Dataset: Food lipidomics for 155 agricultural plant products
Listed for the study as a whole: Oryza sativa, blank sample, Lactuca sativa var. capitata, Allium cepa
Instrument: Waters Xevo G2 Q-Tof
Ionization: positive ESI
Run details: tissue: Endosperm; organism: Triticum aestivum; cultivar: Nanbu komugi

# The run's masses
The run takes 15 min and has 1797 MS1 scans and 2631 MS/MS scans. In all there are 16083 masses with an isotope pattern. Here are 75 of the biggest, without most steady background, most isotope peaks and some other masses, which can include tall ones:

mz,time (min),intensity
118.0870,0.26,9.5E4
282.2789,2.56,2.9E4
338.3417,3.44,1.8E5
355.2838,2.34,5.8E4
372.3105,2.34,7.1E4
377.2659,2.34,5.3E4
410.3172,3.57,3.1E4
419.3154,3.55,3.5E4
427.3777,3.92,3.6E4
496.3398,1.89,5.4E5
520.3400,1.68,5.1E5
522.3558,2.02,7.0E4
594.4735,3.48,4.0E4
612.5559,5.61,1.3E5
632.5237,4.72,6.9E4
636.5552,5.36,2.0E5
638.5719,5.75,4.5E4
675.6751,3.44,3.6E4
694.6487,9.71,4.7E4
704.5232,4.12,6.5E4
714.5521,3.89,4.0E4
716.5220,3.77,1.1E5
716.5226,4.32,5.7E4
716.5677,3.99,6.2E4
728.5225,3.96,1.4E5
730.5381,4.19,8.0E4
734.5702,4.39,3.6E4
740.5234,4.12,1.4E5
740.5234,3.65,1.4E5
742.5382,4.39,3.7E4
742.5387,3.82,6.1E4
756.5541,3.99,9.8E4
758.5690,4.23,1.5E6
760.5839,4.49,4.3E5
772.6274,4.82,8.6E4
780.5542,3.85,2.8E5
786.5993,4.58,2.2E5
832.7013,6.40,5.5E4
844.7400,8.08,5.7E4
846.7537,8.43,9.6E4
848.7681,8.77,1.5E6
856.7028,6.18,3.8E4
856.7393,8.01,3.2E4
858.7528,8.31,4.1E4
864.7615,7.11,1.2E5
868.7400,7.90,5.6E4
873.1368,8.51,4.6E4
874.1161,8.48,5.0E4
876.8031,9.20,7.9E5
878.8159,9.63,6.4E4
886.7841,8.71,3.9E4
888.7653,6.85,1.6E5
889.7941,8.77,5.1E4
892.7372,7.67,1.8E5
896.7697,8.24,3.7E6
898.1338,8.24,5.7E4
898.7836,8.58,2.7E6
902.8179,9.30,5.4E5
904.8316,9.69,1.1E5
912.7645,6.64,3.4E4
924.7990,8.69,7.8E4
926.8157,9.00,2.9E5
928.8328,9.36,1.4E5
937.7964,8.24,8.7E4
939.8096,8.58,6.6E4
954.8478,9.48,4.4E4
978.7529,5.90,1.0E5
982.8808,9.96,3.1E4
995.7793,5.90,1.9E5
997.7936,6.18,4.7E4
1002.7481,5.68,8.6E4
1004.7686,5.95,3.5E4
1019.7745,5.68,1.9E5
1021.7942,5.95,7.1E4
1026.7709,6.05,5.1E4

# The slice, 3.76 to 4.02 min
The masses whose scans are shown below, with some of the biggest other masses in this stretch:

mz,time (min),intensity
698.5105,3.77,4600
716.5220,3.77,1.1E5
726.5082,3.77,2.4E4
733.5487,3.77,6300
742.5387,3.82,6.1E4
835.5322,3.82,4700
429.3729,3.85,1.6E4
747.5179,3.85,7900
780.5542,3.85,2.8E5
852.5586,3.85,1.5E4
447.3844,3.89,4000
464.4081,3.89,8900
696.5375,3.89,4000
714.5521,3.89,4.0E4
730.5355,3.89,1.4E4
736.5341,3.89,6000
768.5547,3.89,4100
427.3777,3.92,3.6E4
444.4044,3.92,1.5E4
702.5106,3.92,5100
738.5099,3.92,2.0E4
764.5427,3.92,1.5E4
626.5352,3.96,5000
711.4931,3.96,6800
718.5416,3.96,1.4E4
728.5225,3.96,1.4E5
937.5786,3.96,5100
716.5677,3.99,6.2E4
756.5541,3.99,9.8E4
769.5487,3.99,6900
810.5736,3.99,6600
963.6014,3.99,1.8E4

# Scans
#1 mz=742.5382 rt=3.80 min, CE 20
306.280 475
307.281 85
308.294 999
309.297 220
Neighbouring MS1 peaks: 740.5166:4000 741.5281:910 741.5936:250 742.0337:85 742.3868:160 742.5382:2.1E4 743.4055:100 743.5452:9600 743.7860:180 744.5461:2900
Ion C41H77NO8P+, likely [M+H]+ of C41H76NO8P; structure open. Confidence 0.75. Likely class: Glycerophospholipids.
Peaks:
306.280: C20H36NO+
308.294: C20H38NO+

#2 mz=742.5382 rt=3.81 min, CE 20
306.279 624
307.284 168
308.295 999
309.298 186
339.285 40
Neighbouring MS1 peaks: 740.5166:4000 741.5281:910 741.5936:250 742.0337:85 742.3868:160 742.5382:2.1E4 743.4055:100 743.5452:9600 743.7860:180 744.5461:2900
Ion C41H77NO8P+, likely [M+H]+ of C41H76NO8P; structure open. Confidence 0.75. Likely class: Glycerophospholipids.
Peaks:
306.279: C20H36NO+
308.295: C20H38NO+

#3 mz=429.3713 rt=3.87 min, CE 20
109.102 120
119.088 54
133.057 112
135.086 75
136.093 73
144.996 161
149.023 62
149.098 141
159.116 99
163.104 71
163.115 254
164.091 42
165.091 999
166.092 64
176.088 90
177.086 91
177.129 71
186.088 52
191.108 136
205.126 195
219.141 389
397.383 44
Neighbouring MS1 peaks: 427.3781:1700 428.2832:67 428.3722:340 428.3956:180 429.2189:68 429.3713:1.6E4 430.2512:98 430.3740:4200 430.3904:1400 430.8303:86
Tentative composition C29H49O2+. Confidence 0.80.
Peaks:
109.102: C8H13+
159.116: C12H15+
165.091: C10H13O2+
191.108: C12H15O2+

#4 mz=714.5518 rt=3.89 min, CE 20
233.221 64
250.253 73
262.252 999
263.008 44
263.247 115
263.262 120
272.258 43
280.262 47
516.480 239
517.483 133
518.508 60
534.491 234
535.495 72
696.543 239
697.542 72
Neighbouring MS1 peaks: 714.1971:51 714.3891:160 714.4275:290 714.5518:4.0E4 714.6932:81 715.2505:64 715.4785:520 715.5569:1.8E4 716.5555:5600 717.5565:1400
Tentatively the lipid HexCer 34:2;O3 (C40H75NO9, [M+H]+). Confidence 0.59.
Peaks:
250.253: C17H32N+
262.252: C18H32N+
272.258: C16H34NO2+
280.262: C18H34NO+
516.480: C34H62NO2+
517.483: C31H65O5+
534.491: C34H64NO3+
696.543: C40H74NO8+ loss of H2O

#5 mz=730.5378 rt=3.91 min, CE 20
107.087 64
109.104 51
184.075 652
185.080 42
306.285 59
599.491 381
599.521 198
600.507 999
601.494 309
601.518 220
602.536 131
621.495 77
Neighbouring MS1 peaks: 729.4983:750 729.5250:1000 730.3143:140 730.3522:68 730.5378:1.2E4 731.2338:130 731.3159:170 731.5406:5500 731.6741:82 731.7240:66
PC 32:2, C40H76NO8P, [M+H]+; phosphatidylcholine by its class-specific fragments.
Peaks:
600.507: C35H71NO4P+
601.494: C35H70O5P+
601.518: C39H69O4+

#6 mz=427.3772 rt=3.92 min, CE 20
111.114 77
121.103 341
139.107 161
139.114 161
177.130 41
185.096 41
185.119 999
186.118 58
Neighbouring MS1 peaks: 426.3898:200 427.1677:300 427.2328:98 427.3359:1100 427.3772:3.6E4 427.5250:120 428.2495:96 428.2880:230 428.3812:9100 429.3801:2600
Ion C26H51O4+, likely [M+H]+ of C26H50O4; structure open. Confidence 0.86. Likely class: Fatty Acyls. Another ion of the same compound would help confirm this.
Peaks:
185.119: C10H17O3+

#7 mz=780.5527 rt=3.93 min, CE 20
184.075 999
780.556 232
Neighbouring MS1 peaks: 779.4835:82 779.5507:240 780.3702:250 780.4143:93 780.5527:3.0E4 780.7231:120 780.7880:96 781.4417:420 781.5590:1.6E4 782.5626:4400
Ion C44H79NO8P+, likely [M+H]+ of C44H78NO8P; structure open. Confidence 1.00. Likely class: Glycerophospholipids.

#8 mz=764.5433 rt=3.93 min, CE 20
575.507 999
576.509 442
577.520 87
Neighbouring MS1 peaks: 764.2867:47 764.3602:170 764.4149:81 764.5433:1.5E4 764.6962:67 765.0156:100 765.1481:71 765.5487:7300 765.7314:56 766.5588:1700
Tentative composition C40H79NO10P+. Confidence 0.86. Likely class: Glycerophospholipids.
Peaks:
575.507: C37H67O4+
577.520: C37H69O4+

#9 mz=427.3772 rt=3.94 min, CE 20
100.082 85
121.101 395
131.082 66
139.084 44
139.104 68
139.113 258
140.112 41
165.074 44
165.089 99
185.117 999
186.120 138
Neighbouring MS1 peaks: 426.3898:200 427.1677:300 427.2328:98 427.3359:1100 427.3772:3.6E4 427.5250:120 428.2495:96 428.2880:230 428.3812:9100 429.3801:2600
Ion C26H51O4+, likely [M+H]+ of C26H50O4; structure open. Confidence 0.96. Likely class: Fatty Acyls.
Candidates for C26H50O4 [M+H]+, with the chance of each:
bis (2ethylhexyl) sebacate, CCCCC(CC)COC(=O)CCCCCCCCC(=O)OCC(CC)CCCC 0.08
Dioctyl sebacate, CCCCCCCCOC(=O)CCCCCCCCC(=O)OCCCCCCCC 0.05
not listed 0.87
Peaks:
121.101: C9H13+
139.113: C9H15O+
185.117: C10H17O3+

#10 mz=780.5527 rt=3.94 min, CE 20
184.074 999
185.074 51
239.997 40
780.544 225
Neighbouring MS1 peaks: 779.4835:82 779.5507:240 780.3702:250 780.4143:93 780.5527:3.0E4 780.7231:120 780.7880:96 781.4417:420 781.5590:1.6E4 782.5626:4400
Level 3: PC 36:5 | C44H78NO8P | [M+H]+.
Peaks:
184.074: C5H15NO4P+

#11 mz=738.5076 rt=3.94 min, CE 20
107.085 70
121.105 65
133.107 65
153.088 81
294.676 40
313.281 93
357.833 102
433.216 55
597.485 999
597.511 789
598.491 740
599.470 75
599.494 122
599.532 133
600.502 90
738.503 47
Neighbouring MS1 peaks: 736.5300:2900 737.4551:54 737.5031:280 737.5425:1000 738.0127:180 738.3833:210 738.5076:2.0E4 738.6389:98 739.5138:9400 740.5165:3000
Fragments are those of a phosphatidylethanolamine. Mass fits PE 36:5, C41H72NO8P, as [M+H]+.
Peaks:
107.085: C8H11+
598.491: C35H69NO4P+
600.502: C38H66NO4+
738.503: C41H73NO8P+ precursor

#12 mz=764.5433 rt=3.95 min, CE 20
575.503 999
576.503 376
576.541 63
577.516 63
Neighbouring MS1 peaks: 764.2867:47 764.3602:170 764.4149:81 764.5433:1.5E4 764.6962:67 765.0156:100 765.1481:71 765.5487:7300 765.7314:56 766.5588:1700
Lipid: PG 34:2 (C40H75O10P, [M+NH4]+).
Peaks:
575.503: C37H67O4+

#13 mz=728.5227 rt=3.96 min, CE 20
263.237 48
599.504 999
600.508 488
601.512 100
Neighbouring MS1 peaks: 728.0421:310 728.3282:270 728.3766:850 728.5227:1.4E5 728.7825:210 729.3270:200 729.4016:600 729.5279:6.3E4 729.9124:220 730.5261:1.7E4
Tentative composition C40H75NO8P+. Confidence 0.64.
Peaks:
263.237: C18H31O+
599.504: C39H67O4+

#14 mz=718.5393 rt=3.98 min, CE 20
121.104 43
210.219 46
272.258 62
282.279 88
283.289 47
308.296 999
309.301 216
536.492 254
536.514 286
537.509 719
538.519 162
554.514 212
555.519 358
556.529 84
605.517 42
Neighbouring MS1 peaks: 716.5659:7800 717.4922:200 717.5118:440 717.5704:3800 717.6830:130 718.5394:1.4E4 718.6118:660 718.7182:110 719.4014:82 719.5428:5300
Tentative composition C39H77NO8P+. Confidence 0.51.
Candidates for C39H76NO8P [M+H]+, with the chance of each:
LNAPE 16:0/N-18:1, CCCCCCCCC=CCCCCCCCC(=O)NCCOP(=O)(O)OCC(O)COC(=O)CCCCCCCCCCCCCCC 0.14
CCCCCCC=CCCCCCCCCCC(=O)NCCOP(=O)(O)OCC(COCCCCCCCCCCCCCC)OC(C)=O 0.07
CCCCCCCCC=CCCCCCCCC(=O)NCCOP(=O)(O)OCC(COCCCCCCCCCCC(C)C)OC(=O)CC 0.04
not listed 0.75
Peaks:
272.258: C16H34NO2+
282.279: C18H36NO+
308.296: C20H38NO+
538.519: C34H68NO3+
554.514: C34H68NO4+
556.529: C34H70NO4+
605.517: C38H69O5+

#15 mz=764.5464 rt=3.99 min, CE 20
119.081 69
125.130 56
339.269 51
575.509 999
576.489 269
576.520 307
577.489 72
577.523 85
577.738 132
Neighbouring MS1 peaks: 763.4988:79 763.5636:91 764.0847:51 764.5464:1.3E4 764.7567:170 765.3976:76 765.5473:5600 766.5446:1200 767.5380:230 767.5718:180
Ion formula C40H79NO10P+; adduct and structure open. Confidence 0.98. Likely class: Glycerophospholipids.
Peaks:
576.520: C33H70NO6+

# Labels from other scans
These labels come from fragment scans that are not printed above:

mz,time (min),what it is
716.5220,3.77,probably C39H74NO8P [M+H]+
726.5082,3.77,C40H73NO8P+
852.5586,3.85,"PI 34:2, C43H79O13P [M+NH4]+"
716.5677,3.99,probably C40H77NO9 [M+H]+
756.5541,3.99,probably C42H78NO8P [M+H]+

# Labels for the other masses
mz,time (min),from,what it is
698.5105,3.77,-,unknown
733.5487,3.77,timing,probably [M+NH4]+ of the molecule that gives 716.5220 (C39H74NO8P)
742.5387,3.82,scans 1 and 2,probably C41H76NO8P [M+H]+
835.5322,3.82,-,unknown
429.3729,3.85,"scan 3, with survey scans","probably an isotope peak of 427.3777, and not the ion that its scan alone suggests"
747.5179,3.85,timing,probably [M+H]+ of the molecule that gives 764.5427 (PG 34:2 or its isomer BMP)
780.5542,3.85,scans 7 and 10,"PC 36:5, C44H78NO8P [M+H]+"
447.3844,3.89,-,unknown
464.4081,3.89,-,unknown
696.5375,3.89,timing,probably [M+H-H2O]+ of the molecule that gives 714.5521 (tentatively HexCer 34:2;O3)
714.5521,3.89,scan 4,"tentatively HexCer 34:2;O3, C40H75NO9 [M+H]+"
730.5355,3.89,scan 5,"PC 32:2, C40H76NO8P [M+H]+"
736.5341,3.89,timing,probably [M+Na]+ of the molecule that gives 714.5521 (tentatively HexCer 34:2;O3)
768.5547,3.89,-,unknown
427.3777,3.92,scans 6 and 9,probably C26H50O4 [M+H]+
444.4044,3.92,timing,probably [M+NH4]+ of the molecule that gives 427.3777 (C26H50O4)
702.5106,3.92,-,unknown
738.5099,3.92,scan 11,"PE 36:5, C41H72NO8P [M+H]+"
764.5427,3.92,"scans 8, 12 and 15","PG 34:2 or its isomer BMP, C40H75O10P [M+NH4]+"
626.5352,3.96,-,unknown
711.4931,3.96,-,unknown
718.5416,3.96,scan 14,tentatively C39H77NO8P+
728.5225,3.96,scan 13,tentatively C40H75NO8P+
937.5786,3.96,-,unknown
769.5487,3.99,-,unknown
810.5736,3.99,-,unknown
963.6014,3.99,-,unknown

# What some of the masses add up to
- At 3.77 min, 2 masses probably come from one molecule, C39H74NO8P: 716.5220 [M+H]+ and 733.5487 [M+NH4]+.
- At 3.89 min, 3 masses probably come from one molecule, tentatively HexCer 34:2;O3 (C40H75NO9): 714.5521 [M+H]+, 736.5341 [M+Na]+ and 696.5375 [M+H-H2O]+.
- At 3.92 min, 2 masses probably come from one molecule, PG 34:2 or its isomer BMP (C40H75O10P): 764.5427 [M+NH4]+ and 747.5179 [M+H]+.
- At 3.92 min, 2 masses probably come from one molecule, C26H50O4: 427.3777 [M+H]+ and 444.4044 [M+NH4]+.